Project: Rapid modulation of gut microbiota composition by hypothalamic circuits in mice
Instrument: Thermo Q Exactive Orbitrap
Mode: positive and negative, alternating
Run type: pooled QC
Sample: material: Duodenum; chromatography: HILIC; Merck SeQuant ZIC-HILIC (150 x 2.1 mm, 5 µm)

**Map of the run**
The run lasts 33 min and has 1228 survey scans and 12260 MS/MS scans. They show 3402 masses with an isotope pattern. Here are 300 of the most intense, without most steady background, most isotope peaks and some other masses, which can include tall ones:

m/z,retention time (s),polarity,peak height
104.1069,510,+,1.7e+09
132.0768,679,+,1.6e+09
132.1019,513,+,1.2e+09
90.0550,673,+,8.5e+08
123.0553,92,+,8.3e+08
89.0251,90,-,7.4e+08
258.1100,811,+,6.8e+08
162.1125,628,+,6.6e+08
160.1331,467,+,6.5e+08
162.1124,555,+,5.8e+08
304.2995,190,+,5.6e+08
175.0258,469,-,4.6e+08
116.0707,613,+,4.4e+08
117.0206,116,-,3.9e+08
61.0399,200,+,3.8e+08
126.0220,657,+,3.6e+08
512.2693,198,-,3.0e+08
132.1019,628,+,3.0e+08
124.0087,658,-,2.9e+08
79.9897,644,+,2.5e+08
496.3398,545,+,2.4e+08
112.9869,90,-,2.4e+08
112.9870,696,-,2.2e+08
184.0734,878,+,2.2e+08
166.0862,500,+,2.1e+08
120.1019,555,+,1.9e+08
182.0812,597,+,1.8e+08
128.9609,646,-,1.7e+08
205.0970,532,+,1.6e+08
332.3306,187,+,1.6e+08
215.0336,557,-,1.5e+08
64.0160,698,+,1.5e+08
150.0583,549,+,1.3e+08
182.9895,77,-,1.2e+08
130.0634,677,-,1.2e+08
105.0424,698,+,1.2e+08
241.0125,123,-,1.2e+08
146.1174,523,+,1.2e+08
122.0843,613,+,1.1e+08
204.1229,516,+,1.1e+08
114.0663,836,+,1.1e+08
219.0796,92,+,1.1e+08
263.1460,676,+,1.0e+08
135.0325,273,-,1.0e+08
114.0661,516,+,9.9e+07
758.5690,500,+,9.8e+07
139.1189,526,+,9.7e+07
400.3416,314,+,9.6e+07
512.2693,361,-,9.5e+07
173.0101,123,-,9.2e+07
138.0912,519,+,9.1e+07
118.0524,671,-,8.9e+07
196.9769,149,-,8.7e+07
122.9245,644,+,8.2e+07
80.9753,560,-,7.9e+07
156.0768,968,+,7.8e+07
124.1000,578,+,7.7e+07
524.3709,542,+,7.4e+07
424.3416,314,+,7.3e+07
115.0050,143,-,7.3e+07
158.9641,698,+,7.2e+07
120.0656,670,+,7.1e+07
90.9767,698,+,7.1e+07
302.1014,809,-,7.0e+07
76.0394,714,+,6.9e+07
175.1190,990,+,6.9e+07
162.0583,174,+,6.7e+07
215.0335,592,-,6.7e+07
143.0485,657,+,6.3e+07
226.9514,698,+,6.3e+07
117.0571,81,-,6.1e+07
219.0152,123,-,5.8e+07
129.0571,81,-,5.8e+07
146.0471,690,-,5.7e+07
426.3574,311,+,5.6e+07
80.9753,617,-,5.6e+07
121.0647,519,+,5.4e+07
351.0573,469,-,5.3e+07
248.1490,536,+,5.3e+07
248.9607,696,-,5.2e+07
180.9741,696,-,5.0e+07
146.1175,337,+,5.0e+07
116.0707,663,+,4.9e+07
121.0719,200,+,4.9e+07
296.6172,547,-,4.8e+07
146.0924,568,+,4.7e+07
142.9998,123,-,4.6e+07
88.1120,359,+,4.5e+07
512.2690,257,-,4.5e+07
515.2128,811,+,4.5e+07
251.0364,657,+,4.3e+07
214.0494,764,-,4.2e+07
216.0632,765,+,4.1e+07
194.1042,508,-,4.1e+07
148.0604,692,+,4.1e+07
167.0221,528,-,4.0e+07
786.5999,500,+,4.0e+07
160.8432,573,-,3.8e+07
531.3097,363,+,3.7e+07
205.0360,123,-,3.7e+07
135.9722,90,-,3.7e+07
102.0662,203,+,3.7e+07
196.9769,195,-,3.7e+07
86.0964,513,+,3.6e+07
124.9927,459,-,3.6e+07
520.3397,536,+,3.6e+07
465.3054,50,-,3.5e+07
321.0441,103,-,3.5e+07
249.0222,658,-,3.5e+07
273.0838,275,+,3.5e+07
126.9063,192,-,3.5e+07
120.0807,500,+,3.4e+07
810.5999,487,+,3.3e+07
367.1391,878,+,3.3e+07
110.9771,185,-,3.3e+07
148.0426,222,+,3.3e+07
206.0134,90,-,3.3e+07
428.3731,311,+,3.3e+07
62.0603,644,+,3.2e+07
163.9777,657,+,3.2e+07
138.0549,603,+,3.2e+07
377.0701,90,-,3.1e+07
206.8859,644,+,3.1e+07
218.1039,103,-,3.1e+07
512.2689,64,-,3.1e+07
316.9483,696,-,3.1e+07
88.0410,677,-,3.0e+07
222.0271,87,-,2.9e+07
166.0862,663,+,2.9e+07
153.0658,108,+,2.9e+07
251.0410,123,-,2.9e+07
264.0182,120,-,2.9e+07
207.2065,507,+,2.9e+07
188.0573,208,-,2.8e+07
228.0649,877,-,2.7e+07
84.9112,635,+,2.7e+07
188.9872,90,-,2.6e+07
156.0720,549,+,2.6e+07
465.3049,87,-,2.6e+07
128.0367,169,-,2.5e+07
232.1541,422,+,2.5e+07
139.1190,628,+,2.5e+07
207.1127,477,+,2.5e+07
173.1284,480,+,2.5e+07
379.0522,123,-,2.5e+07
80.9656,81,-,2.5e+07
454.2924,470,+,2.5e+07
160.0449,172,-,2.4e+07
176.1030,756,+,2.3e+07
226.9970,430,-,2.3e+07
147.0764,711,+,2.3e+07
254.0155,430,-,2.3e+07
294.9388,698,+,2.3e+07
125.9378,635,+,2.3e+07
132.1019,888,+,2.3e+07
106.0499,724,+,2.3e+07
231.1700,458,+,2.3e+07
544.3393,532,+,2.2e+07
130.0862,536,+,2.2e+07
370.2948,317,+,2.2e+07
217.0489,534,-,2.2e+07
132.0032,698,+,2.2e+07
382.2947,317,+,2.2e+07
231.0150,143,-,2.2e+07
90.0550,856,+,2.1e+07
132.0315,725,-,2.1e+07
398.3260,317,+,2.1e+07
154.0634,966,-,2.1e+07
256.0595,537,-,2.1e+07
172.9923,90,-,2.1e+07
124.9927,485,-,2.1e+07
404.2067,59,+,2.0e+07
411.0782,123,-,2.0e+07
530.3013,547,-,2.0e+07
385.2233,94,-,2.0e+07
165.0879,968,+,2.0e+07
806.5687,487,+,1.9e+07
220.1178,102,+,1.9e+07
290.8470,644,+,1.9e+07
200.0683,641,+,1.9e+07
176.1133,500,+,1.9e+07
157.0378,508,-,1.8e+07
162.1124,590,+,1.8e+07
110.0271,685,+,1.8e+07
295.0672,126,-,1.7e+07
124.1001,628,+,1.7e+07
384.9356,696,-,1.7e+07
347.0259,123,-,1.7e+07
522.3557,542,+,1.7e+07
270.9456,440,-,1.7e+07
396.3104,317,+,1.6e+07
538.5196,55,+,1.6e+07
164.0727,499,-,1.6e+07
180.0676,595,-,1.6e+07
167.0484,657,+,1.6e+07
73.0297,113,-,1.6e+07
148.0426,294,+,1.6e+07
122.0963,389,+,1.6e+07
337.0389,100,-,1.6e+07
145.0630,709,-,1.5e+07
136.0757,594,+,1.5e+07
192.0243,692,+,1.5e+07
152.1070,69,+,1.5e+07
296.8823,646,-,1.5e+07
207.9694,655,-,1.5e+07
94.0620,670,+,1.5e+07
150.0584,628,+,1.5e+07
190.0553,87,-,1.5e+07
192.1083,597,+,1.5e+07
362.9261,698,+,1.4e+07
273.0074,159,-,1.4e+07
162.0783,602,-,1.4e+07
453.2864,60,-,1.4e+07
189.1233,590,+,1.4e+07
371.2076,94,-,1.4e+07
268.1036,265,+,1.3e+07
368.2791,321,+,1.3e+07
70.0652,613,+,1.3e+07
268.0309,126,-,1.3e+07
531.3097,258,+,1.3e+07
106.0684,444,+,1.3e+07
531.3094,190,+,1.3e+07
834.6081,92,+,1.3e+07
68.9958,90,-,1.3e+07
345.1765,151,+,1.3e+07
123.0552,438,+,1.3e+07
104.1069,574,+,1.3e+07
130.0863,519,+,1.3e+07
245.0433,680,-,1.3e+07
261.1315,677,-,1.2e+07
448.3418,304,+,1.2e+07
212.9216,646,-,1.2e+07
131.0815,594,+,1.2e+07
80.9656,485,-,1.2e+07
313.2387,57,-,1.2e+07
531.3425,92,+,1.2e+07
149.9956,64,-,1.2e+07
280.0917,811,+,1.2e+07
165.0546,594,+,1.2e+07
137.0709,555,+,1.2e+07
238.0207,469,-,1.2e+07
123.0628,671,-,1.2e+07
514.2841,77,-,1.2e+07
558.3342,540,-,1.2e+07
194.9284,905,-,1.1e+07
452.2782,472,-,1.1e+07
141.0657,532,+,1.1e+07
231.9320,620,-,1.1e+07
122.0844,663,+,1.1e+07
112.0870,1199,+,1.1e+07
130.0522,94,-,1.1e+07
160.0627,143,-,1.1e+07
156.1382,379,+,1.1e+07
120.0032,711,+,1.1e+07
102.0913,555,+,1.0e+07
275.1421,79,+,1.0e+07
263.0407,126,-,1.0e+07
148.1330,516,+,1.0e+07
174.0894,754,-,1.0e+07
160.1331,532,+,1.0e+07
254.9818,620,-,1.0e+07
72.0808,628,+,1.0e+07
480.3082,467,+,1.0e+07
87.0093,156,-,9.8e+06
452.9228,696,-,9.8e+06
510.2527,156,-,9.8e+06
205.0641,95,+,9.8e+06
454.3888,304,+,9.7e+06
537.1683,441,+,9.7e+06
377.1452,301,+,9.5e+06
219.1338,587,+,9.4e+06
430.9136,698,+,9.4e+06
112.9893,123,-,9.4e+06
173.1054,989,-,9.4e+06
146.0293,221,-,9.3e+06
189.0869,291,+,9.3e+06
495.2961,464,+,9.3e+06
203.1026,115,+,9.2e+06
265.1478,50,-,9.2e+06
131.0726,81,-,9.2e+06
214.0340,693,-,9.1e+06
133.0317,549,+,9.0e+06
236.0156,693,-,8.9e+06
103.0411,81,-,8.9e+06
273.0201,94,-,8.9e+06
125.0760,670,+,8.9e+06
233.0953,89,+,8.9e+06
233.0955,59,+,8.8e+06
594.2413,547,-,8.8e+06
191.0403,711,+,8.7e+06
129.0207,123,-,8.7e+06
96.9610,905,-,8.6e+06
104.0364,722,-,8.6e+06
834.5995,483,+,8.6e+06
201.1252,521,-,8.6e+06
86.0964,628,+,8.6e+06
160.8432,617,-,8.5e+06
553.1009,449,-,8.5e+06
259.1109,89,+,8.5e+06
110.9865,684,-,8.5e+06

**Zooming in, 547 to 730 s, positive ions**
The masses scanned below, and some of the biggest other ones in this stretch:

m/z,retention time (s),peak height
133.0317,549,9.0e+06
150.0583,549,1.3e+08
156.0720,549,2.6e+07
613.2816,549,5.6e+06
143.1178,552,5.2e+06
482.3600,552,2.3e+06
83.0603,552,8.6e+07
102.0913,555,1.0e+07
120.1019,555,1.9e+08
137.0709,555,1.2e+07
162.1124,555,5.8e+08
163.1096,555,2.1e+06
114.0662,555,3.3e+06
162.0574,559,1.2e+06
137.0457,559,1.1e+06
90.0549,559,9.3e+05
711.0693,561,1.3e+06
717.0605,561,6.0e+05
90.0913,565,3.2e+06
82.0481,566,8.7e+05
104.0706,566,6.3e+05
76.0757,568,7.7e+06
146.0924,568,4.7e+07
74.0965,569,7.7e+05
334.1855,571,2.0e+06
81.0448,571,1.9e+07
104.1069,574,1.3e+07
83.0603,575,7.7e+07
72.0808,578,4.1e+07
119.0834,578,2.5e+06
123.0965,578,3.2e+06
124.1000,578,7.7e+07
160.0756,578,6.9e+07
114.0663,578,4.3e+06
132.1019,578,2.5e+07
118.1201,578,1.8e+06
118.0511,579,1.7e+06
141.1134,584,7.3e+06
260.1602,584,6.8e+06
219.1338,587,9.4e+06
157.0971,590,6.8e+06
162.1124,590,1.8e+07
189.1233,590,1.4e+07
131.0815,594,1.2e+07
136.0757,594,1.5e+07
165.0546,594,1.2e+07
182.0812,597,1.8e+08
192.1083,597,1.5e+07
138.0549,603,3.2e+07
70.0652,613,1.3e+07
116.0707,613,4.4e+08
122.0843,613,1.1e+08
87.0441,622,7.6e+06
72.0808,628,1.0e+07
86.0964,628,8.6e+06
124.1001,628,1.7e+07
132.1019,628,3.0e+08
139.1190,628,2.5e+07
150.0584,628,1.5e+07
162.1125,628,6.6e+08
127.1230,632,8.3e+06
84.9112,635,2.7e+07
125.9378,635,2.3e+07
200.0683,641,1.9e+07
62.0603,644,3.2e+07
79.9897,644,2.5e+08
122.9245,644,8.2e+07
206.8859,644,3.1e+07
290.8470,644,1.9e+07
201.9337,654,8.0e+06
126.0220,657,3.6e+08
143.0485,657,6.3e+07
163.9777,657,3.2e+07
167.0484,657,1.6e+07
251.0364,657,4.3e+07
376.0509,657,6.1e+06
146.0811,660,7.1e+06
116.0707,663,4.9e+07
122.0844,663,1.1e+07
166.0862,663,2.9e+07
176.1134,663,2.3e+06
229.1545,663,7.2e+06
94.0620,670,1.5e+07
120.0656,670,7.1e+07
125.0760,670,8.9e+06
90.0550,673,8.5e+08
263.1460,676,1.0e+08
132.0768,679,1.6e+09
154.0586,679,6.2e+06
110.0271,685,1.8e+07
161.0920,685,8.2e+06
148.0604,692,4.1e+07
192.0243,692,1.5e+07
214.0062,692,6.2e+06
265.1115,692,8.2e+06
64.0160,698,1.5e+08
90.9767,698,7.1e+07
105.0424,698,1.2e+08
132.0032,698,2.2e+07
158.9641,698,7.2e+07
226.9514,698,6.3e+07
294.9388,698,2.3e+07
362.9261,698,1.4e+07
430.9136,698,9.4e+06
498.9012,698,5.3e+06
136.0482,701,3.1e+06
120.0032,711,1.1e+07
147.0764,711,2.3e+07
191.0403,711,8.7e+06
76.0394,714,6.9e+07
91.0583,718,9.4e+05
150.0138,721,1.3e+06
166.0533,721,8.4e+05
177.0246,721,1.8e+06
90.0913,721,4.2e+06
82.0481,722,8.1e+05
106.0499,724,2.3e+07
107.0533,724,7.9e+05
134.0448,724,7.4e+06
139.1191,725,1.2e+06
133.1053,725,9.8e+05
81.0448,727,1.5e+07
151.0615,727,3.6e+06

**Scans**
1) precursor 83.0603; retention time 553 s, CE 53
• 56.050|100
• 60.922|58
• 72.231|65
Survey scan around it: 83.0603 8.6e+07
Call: The ion is C4H7N2+. Some main peaks are unassigned, so the spectrum may be mixed.

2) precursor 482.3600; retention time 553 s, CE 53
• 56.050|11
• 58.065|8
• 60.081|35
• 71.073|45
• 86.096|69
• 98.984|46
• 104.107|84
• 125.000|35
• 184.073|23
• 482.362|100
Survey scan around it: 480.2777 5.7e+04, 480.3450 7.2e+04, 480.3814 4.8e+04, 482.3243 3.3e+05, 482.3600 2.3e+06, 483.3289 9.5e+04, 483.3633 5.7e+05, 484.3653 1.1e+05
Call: C24H53NO6P+; most likely C24H52NO6P as [M+H]+. No structure assigned. Confidence 0.82. Likely class: Glycerophospholipids.
Peak assignments:
482.362 C24H53NO6P+ precursor
184.073 C5H15NO4P+
125.000 C2H6O4P+
104.107 C5H14NO+
98.984 H4O4P+
86.096 C5H12N+
60.081 C3H10N+
58.065 C3H8N+
56.050 C3H6N+

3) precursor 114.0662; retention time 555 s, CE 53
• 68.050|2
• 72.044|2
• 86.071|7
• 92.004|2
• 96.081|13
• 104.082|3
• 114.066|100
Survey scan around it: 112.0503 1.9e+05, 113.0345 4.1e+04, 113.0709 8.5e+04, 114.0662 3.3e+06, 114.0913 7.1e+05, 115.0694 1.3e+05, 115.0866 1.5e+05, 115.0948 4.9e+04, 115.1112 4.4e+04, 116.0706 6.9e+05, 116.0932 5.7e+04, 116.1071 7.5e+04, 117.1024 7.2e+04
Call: The ion is C4H8N3O+.

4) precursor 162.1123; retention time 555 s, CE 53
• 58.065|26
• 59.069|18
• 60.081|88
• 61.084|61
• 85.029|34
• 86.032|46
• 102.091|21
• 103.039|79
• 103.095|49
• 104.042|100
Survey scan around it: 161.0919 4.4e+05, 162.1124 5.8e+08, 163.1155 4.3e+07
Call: The ion is C7H16NO3+. Some main peaks are unassigned, so the spectrum may be mixed.

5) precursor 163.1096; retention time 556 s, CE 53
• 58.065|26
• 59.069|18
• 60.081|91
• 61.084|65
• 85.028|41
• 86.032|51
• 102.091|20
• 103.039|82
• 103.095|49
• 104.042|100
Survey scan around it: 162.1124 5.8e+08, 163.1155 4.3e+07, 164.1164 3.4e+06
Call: Fragments with one fitting formula: 103.039 C4H7O3+, 102.091 C5H12NO+, 60.081 C3H10N+, 58.065 C3H8N+. No formula scored well. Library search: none. The spectrum may be mixed.

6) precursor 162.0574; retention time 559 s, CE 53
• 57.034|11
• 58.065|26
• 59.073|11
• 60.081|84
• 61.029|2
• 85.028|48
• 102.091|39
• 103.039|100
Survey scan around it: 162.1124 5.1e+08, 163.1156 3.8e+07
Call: Fragments with one fitting formula: 102.091 C5H12NO+, 85.028 C4H5O2+, 60.081 C3H10N+, 58.065 C3H8N+, 57.034 C3H5O+. Possible markers: 85.028 (the acylcarnitine marker). No formula scored well. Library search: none. The spectrum may be mixed.

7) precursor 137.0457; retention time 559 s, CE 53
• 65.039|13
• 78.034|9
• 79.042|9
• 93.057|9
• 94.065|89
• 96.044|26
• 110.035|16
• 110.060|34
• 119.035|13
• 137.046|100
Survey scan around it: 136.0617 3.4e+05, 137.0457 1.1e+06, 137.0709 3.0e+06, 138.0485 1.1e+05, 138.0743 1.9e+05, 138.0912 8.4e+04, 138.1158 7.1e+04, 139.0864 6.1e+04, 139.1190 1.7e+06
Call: C5H5N4O+; most likely C5H4N4O as [M+H]+. No structure assigned. The spectrum may be mixed.

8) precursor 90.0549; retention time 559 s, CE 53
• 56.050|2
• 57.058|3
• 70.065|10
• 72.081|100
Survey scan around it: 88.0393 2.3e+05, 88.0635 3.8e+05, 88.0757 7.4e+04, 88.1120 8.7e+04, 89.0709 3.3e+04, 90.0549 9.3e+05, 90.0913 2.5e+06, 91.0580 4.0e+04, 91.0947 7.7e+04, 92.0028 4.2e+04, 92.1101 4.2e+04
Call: The ion is C3H8NO2+. Some main peaks are unassigned, so the spectrum may be mixed. The spectrum may be mixed.

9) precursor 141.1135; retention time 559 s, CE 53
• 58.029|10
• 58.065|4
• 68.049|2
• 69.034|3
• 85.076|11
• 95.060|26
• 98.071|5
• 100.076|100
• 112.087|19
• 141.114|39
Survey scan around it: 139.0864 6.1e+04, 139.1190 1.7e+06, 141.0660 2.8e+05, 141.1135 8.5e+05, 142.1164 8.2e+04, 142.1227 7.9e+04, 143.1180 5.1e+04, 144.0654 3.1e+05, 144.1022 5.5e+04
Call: The ion is C6H13N4+.

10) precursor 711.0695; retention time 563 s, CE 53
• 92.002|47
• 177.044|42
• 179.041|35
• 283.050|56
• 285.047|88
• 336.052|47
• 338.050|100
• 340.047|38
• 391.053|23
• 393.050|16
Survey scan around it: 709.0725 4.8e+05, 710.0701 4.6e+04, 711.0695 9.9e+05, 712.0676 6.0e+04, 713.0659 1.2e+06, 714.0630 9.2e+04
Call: No formula scored well. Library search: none.

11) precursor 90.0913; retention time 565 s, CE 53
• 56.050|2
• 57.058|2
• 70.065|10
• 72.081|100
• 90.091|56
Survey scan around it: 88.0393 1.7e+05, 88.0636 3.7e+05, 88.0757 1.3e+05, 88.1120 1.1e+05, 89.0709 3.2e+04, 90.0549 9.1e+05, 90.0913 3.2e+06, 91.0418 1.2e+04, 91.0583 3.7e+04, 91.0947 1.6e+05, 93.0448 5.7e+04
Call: Likely Dimethylethanolamine, CN(C)CCO (C4H11NO, [M+H]+). Confidence 0.77. Likely class: Organonitrogen compounds.
Peak assignments:
90.091 C4H12NO+ precursor
72.081 C4H10N+
Candidates for C4H11NO [M+H]+, with the chance of each:
Dimethylethanolamine, CN(C)CCO, p=77%
other, p=23%

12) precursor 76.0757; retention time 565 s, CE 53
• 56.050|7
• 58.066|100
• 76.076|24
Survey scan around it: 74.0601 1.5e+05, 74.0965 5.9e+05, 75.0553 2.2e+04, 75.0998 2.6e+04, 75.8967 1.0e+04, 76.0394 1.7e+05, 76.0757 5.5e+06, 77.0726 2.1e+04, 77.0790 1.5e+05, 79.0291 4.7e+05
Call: Likely N-Methylethanolamine, CNCCO (C3H9NO, [M+H]+). Confidence 0.74.
Peak assignments:
76.076 C3H10NO+ precursor
58.066 C3H8N+
Candidates for C3H9NO [M+H]+, with the chance of each:
N-Methylethanolamine, CNCCO, p=74%
Trimethylamine N-oxide, C[N+](C)(C)[O-], p=4%
other, p=22%

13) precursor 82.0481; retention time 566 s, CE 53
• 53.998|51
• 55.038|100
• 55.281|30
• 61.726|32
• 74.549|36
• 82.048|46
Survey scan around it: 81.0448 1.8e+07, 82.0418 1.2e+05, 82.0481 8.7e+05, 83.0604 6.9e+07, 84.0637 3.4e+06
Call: The ion is C4H5N2+. What was isolated is the M+1 isotope of that ion.

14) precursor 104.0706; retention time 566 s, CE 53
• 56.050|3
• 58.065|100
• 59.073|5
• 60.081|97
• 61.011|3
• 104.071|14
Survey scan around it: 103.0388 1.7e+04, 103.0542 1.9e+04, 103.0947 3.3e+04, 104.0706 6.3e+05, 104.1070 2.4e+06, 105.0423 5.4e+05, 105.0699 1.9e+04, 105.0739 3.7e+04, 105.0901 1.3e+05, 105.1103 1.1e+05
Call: C4H10NO2+; most likely C4H9NO2 as [M+H]+. No structure assigned. Confidence 0.74. The spectrum may be mixed.
Peak assignments:
104.071 C4H10NO2+ precursor
60.081 C3H10N+
58.065 C3H8N+

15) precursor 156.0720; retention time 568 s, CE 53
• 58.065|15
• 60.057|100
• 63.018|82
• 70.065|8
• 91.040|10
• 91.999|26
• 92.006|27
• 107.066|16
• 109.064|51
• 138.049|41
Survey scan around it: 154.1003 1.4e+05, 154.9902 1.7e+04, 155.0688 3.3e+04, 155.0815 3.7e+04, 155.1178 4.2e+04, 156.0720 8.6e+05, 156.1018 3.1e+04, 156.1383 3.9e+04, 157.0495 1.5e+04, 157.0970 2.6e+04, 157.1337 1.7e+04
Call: No formula scored well. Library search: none.

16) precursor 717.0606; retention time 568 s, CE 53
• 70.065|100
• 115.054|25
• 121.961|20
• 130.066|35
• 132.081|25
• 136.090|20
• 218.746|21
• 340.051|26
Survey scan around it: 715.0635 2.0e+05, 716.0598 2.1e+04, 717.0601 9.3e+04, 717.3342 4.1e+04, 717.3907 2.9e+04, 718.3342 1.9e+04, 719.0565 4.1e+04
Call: Fragments with one fitting formula: 132.081 C9H10N+, 115.054 C9H7+, 70.065 C4H8N+. Possible markers: 70.065 (proline immonium). No formula scored well. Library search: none.

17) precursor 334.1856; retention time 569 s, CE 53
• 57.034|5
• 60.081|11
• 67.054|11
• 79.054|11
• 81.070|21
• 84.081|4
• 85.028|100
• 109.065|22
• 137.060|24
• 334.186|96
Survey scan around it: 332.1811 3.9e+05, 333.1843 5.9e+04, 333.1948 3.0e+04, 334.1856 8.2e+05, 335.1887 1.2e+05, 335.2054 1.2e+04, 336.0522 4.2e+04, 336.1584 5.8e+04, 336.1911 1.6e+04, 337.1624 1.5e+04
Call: A weak lead: CAR 8:1;O3, C15H27NO7, [M+H]+. Confidence 0.86.
Peak assignments:
334.186 C15H28NO7+ precursor
137.060 C8H9O2+
109.065 C7H9O+
85.028 C4H5O2+
84.081 C5H10N+
81.070 C6H9+
79.054 C6H7+
67.054 C5H7+
60.081 C3H10N+
57.034 C3H5O+

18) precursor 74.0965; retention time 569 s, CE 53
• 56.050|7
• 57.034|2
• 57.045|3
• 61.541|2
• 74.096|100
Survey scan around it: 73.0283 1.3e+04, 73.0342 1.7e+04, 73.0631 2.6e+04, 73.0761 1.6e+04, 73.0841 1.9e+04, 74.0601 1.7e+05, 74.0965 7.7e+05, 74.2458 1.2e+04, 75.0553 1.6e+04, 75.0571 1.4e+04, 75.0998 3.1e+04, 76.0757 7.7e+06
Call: The ion is C4H12N+. This scan alone may not settle the call.

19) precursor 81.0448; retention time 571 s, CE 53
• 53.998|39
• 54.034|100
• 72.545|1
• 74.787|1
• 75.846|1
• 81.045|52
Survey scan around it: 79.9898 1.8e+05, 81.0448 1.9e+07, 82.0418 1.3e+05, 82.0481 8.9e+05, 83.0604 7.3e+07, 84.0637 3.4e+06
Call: C4H5N2+; most likely C4H4N2 as [M+H]+. No structure assigned. Confidence 0.88.
Peak assignments:
81.045 C4H5N2+ precursor
54.034 C3H4N+
Candidates for C4H4N2 [M+H]+, with the chance of each:
Pyrimidine, c1cncnc1, p=29%
Pyridazine, c1ccnnc1, p=7%
Pyrazine, c1cnccn1, p=7%
other, p=57%

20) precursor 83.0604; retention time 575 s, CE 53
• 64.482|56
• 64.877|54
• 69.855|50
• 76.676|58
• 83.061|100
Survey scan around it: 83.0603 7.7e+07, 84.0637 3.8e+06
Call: The ion is C4H7N2+. This scan alone may not settle the call. Some main peaks are unassigned, so the spectrum may be mixed.

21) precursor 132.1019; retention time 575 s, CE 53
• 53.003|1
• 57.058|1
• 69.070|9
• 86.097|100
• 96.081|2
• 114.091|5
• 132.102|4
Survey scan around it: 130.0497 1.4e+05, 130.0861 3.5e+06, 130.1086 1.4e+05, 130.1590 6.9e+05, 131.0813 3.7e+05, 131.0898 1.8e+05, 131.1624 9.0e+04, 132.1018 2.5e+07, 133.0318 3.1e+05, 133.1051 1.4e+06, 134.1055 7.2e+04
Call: [M+H]+ of C6H13NO2; a weak lead is Isoleucine, CCC(C)C(N)C(=O)O or something close to it. Confidence 0.53. Likely class: Carboxylic acids and derivatives.
Peak assignments:
132.102 C6H14NO2+ precursor
114.091 C6H12NO+
86.097 C5H12N+
69.070 C5H9+
Candidates for C6H13NO2 [M+H]+, with the chance of each:
Isoleucine, CCC(C)C(N)C(=O)O, p=26%
Leucine, CC(C)CC(N)C(=O)O, p=9%
Norleucine, CCCCC(N)C(=O)O, p=3%
other, p=62%

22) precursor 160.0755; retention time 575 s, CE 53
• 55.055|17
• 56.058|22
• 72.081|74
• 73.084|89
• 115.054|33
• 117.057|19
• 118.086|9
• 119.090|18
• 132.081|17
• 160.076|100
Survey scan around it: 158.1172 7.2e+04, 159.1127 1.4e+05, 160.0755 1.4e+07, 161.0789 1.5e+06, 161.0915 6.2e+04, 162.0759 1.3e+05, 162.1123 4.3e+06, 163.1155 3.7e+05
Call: C10H10NO+; most likely C10H9NO as [M+H]+. No structure assigned.

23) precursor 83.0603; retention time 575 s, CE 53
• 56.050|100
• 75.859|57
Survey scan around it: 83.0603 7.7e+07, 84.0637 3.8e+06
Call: C4H7N2+; most likely C4H6N2 as [M+H]+. No structure assigned. This scan alone may not settle the call. Confidence 0.81.
Peak assignments:
56.050 C3H6N+
Candidates for C4H6N2 [M+H]+, with the chance of each:
Fomepizole, Cc1cn[nH]c1, p=19%
1-Methylimidazole, Cn1ccnc1, p=4%
other, p=77%

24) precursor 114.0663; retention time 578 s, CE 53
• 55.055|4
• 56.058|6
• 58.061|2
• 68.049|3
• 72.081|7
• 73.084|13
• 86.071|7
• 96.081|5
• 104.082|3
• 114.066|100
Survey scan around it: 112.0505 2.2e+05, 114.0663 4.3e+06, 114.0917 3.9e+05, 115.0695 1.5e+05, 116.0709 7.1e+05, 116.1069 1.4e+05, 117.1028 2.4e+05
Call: The ion is C4H8N3O+.

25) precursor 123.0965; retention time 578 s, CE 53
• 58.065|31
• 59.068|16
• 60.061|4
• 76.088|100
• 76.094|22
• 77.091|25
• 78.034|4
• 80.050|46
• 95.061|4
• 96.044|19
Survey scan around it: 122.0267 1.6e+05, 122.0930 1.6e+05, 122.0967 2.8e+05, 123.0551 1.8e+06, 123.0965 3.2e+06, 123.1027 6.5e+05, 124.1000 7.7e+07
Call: No formula scored well. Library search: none.

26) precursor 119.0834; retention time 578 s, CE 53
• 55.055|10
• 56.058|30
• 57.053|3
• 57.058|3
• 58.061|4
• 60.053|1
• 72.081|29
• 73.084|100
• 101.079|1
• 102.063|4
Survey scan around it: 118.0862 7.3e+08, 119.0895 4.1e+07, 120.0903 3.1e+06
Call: Fragments with one fitting formula: 72.081 C4H10N+, 55.055 C4H7+. No formula scored well. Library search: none. The spectrum may be mixed.

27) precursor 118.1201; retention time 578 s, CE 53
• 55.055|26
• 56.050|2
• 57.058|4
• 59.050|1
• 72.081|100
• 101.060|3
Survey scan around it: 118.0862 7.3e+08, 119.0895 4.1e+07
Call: Fragments with one fitting formula: 72.081 C4H10N+. No formula scored well. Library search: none. The spectrum may be mixed.

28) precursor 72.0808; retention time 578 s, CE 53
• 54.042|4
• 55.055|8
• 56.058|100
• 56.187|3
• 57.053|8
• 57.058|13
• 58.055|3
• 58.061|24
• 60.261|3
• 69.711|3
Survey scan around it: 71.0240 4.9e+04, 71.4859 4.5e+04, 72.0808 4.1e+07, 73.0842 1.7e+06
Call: Ion formula probably C4H10N+. This scan alone may not settle the call. Some main peaks are unassigned, so the spectrum may be mixed.

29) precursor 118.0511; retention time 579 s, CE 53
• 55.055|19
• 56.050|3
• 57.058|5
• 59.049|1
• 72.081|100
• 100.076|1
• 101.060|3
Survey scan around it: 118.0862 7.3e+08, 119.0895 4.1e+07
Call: Fragments with one fitting formula: 55.055 C4H7+. No formula scored well. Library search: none. The spectrum may be mixed.

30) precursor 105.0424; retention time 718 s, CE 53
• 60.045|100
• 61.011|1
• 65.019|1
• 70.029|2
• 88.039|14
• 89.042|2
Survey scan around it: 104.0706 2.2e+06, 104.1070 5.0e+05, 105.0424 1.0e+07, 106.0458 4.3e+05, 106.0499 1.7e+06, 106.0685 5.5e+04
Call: Ion formula probably C4H6N2Na+. Another ion of the same compound would help confirm this. Some main peaks are unassigned, so the spectrum may be mixed.

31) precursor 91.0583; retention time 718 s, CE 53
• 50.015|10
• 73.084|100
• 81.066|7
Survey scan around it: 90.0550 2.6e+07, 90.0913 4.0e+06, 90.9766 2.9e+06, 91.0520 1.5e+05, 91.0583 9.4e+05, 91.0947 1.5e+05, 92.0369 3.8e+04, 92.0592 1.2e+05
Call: The ion is C3H8NO2+. What was isolated is the M+1 isotope of that ion. The spectrum may be mixed.

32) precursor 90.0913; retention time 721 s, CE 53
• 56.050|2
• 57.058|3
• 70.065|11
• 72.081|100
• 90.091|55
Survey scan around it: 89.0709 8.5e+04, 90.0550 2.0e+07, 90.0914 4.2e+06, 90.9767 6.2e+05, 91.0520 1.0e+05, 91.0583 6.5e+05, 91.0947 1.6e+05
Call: Likely Dimethylethanolamine, CN(C)CCO (C4H11NO, [M+H]+). Confidence 0.77. Likely class: Organonitrogen compounds. The spectrum may be mixed.
Peak assignments:
90.091 C4H12NO+ precursor
72.081 C4H10N+
Candidates for C4H11NO [M+H]+, with the chance of each:
Dimethylethanolamine, CN(C)CCO, p=77%
other, p=23%

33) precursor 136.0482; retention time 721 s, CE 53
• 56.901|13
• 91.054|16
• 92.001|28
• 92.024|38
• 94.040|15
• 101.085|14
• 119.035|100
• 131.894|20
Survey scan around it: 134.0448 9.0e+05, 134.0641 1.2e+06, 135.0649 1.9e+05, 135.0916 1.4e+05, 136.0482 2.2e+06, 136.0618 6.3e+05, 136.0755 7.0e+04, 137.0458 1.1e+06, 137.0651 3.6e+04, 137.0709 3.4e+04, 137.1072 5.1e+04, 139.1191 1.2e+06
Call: Fragments with one fitting formula: 94.040 C4H4N3+, 92.024 C4H2N3+. No formula scored well. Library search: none.

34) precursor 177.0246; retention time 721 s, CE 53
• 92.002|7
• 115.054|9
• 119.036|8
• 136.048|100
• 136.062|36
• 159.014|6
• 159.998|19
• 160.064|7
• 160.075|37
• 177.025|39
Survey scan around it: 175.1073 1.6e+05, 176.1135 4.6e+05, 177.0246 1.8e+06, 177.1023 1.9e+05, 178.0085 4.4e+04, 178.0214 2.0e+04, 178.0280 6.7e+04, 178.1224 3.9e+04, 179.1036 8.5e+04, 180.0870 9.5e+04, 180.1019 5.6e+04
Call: Losses from the precursor: NH3 to 159.998. Fragments with one fitting formula: 119.036 C5H3N4+, 115.054 C9H7+. No formula scored well. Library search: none.

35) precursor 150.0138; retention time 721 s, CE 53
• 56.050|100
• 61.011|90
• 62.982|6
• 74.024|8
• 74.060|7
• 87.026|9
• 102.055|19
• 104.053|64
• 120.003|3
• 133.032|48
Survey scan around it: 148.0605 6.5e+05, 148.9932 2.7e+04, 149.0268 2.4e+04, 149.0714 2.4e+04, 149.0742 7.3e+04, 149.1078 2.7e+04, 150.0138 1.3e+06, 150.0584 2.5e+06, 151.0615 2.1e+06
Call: No formula scored well. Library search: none. The spectrum may be mixed.

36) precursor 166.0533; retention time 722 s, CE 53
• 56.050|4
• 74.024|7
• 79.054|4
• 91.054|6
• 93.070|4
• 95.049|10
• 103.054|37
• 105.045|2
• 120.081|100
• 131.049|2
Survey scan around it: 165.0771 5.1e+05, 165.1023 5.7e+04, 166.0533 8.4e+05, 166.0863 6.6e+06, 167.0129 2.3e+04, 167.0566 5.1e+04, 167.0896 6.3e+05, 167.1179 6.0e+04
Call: Ion formula probably C5H12NO3S+. Some main peaks are unassigned, so the spectrum may be mixed. The spectrum may be mixed.

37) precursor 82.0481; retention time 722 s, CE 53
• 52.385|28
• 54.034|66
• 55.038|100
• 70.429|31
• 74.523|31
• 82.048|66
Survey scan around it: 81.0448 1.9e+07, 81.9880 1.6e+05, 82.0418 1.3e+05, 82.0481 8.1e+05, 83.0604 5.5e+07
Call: The ion is C4H5N2+. What was isolated is the M+1 isotope of that ion.

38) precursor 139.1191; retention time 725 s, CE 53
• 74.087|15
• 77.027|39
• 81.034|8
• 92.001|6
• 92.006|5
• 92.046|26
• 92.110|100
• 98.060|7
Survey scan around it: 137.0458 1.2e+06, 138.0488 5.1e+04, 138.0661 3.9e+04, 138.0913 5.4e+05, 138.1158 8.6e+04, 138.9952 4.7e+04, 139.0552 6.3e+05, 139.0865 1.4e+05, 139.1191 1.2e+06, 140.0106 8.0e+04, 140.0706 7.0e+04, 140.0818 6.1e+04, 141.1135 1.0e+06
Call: No formula scored well. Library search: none.

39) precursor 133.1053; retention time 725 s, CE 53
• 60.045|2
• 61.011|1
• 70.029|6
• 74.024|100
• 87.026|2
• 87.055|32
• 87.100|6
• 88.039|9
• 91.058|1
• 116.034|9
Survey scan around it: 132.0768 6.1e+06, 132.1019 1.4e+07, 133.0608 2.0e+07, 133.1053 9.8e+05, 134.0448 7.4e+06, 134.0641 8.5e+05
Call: C6H14NO2+; most likely C6H13NO2 as [M+H]+. No structure assigned. Confidence 0.93. Likely class: Carboxylic acids and derivatives. What was isolated is the M+1 isotope of that ion. The spectrum may be mixed.

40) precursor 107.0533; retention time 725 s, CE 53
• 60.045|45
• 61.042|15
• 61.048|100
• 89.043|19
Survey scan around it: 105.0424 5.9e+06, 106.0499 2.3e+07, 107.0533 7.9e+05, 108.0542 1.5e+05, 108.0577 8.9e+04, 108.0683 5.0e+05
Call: The ion is C3H8NO3+. What was isolated is the M+1 isotope of that ion.

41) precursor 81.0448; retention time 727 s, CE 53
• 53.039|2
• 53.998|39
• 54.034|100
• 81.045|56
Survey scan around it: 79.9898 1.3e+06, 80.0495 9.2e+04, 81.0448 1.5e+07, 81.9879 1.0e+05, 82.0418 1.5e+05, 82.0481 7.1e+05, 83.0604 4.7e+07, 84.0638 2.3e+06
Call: C4H5N2+; most likely C4H4N2 as [M+H]+. No structure assigned. Confidence 0.88.
Peak assignments:
81.045 C4H5N2+ precursor
54.034 C3H4N+
Candidates, with the chance of each:
Pyrimidine, c1cncnc1 as [M+H]+, p=34%
1H-imidazol-5-ylmethanol, OCc1cnc[nH]1 as [M+H-H2O]+, p=7%
Pyrazine, c1cnccn1 as [M+H]+, p=3%
other, p=56%

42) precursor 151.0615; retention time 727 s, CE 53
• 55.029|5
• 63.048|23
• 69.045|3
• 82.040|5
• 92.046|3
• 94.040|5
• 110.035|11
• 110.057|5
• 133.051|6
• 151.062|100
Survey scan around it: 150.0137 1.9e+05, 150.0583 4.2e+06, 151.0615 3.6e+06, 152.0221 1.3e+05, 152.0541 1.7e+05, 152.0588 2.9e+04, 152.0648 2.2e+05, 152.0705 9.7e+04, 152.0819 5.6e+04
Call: The ion is C6H7N4O+. Confidence 1.00. Likely class: Imidazopyrimidines.
Peak assignments:
151.062 C6H7N4O+ precursor
133.051 C6H5N4+
110.035 C4H4N3O+
94.040 C4H4N3+
82.040 C3H4N3+
69.045 C3H5N2+
55.029 C2H3N2+

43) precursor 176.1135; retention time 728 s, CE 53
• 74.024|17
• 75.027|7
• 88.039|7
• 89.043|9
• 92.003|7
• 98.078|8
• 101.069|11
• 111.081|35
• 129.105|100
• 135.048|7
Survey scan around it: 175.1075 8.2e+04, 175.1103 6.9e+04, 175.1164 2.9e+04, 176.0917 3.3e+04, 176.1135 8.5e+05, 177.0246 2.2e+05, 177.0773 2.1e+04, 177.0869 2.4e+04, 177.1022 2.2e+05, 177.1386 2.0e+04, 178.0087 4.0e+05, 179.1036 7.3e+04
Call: No formula scored well. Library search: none.

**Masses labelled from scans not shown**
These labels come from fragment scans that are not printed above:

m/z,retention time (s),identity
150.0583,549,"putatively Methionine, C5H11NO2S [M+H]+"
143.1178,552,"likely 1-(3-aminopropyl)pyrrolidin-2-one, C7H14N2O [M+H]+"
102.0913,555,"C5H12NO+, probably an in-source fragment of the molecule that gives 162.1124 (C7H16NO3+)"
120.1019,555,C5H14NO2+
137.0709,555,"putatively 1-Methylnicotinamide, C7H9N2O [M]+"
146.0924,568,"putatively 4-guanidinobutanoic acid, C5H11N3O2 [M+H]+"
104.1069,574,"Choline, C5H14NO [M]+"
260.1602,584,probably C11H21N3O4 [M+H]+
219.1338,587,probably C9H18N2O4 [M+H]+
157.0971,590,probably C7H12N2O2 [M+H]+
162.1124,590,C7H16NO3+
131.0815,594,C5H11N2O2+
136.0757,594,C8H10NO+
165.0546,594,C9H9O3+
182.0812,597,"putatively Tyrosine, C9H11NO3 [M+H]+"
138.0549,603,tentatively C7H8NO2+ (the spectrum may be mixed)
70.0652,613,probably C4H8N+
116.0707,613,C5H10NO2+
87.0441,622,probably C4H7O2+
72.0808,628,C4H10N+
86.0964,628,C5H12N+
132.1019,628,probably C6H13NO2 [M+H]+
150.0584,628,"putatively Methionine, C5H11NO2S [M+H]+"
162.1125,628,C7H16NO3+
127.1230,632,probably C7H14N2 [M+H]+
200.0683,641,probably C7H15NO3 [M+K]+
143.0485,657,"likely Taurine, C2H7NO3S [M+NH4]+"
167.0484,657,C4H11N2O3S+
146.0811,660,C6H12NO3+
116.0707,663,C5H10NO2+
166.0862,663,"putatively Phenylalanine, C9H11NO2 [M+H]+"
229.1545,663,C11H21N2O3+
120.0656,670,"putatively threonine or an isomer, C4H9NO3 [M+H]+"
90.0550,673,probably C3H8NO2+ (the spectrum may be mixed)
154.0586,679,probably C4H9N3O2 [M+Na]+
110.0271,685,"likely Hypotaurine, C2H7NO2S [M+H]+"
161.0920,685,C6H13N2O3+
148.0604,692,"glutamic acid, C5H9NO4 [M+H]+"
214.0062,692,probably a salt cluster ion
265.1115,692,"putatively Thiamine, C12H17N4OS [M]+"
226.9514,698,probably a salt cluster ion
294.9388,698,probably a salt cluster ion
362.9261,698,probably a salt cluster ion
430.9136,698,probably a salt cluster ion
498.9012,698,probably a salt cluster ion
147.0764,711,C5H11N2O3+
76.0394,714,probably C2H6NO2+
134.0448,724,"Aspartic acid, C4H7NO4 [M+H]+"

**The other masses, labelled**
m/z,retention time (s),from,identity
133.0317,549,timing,probably [M+H-NH3]+ of the molecule that gives 150.0583 (putatively Methionine)
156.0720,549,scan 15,not assigned
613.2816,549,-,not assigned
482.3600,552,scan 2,probably C24H52NO6P [M+H]+
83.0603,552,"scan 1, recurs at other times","probably C4H7N2+ (the spectrum may be mixed) (perhaps background, or a peak's tail)"
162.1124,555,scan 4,probably C7H16NO3+ (the spectrum may be mixed)
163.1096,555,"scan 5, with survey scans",probably an isotope peak of 162.1124
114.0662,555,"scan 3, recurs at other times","probably C4H8N3O+ (perhaps background, or a peak's tail)"
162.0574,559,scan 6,not assigned
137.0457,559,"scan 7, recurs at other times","probably C5H4N4O [M+H]+ (the spectrum may be mixed) (perhaps background, or a peak's tail)"
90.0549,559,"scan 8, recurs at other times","probably C3H8NO2+ (the spectrum may be mixed) (perhaps background, or a peak's tail)"
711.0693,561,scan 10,not assigned
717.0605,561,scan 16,not assigned
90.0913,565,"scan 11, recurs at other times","likely Dimethylethanolamine, C4H11NO [M+H]+ (perhaps background, or a peak's tail)"
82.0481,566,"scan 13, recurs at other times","perhaps an isotope peak of C4H5N2+ (perhaps background, or a peak's tail)"
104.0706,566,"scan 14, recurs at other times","probably C4H9NO2 [M+H]+ (the spectrum may be mixed) (perhaps background, or a peak's tail)"
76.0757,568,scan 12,"likely N-Methylethanolamine, C3H9NO [M+H]+"
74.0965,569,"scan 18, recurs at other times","probably C4H12N+ (perhaps background, or a peak's tail)"
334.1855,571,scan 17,"tentatively CAR 8:1;O3, C15H27NO7 [M+H]+"
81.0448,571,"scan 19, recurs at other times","probably C4H4N2 [M+H]+ (perhaps background, or a peak's tail)"
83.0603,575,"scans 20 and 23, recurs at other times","probably C4H6N2 [M+H]+ (perhaps background, or a peak's tail)"
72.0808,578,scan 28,tentatively C4H10N+ (the spectrum may be mixed)
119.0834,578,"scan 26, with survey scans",probably an isotope peak of 118.0862
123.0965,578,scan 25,not assigned
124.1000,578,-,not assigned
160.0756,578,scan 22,probably C10H9NO [M+H]+
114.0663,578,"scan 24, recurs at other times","probably C4H8N3O+ (perhaps background, or a peak's tail)"
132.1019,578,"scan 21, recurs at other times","tentatively Isoleucine or an isomer, C6H13NO2 [M+H]+ (perhaps background, or a peak's tail)"
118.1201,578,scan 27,not assigned
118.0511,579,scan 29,not assigned
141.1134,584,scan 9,probably C6H13N4+
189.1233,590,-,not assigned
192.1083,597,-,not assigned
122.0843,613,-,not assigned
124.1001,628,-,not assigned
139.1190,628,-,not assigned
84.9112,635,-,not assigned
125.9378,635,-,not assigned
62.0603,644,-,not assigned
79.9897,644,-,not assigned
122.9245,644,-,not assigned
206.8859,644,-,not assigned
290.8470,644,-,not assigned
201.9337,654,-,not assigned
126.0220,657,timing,probably [M+H]+ of the molecule that gives 143.0485 (likely Taurine)
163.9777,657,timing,probably [M+K]+ of the molecule that gives 143.0485 (likely Taurine)
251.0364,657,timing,probably [2M+H]+ of the molecule that gives 143.0485 (likely Taurine)
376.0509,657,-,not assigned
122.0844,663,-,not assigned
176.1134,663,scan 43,not assigned
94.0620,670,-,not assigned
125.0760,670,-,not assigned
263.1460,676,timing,probably [2M+H]+ of the molecule that gives 154.0586 (C4H9N3O2)
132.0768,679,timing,probably [M+H]+ of the molecule that gives 154.0586 (C4H9N3O2)
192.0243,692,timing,probably [M+2Na-H]+ of the molecule that gives 148.0604 (glutamic acid)
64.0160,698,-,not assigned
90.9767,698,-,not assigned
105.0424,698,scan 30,tentatively C4H6N2Na+ (the spectrum may be mixed)
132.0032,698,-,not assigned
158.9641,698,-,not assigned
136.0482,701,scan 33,not assigned
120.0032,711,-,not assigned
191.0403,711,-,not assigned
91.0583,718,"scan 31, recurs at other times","perhaps an isotope peak of C3H8NO2+ (perhaps background, or a peak's tail)"
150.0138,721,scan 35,not assigned
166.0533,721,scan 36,tentatively C5H12NO3S+ (the spectrum may be mixed)
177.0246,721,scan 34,not assigned
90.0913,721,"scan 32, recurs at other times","likely Dimethylethanolamine, C4H11NO [M+H]+ (the spectrum may be mixed) (perhaps background, or a peak's tail)"
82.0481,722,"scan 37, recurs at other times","perhaps an isotope peak of C4H5N2+ (perhaps background, or a peak's tail)"
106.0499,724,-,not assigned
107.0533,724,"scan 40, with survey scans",probably an isotope peak of 106.0499
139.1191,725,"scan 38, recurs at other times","not assigned (perhaps background, or a peak's tail)"
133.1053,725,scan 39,perhaps an isotope peak of C6H14NO2+
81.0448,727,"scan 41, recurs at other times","probably C4H4N2 [M+H]+ (perhaps background, or a peak's tail)"
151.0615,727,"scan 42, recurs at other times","C6H7N4O+ (perhaps background, or a peak's tail)"

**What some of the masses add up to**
- At 549 s, 2 masses probably come from one molecule, putatively Methionine (C5H11NO2S): 150.0583 [M+H]+ and 133.0317 [M+H-NH3]+.
- At 657 s, 4 masses probably come from one molecule, likely Taurine (C2H7NO3S): 143.0485 [M+NH4]+, 126.0220 [M+H]+, 163.9777 [M+K]+ and 251.0364 [2M+H]+.
- At 679 s, 3 masses probably come from one molecule, C4H9N3O2: 154.0586 [M+Na]+, 132.0768 [M+H]+ and 263.1460 [2M+H]+.
- At 692 s, 2 masses probably come from one molecule, glutamic acid (C5H9NO4): 148.0604 [M+H]+ and 192.0243 [M+2Na-H]+.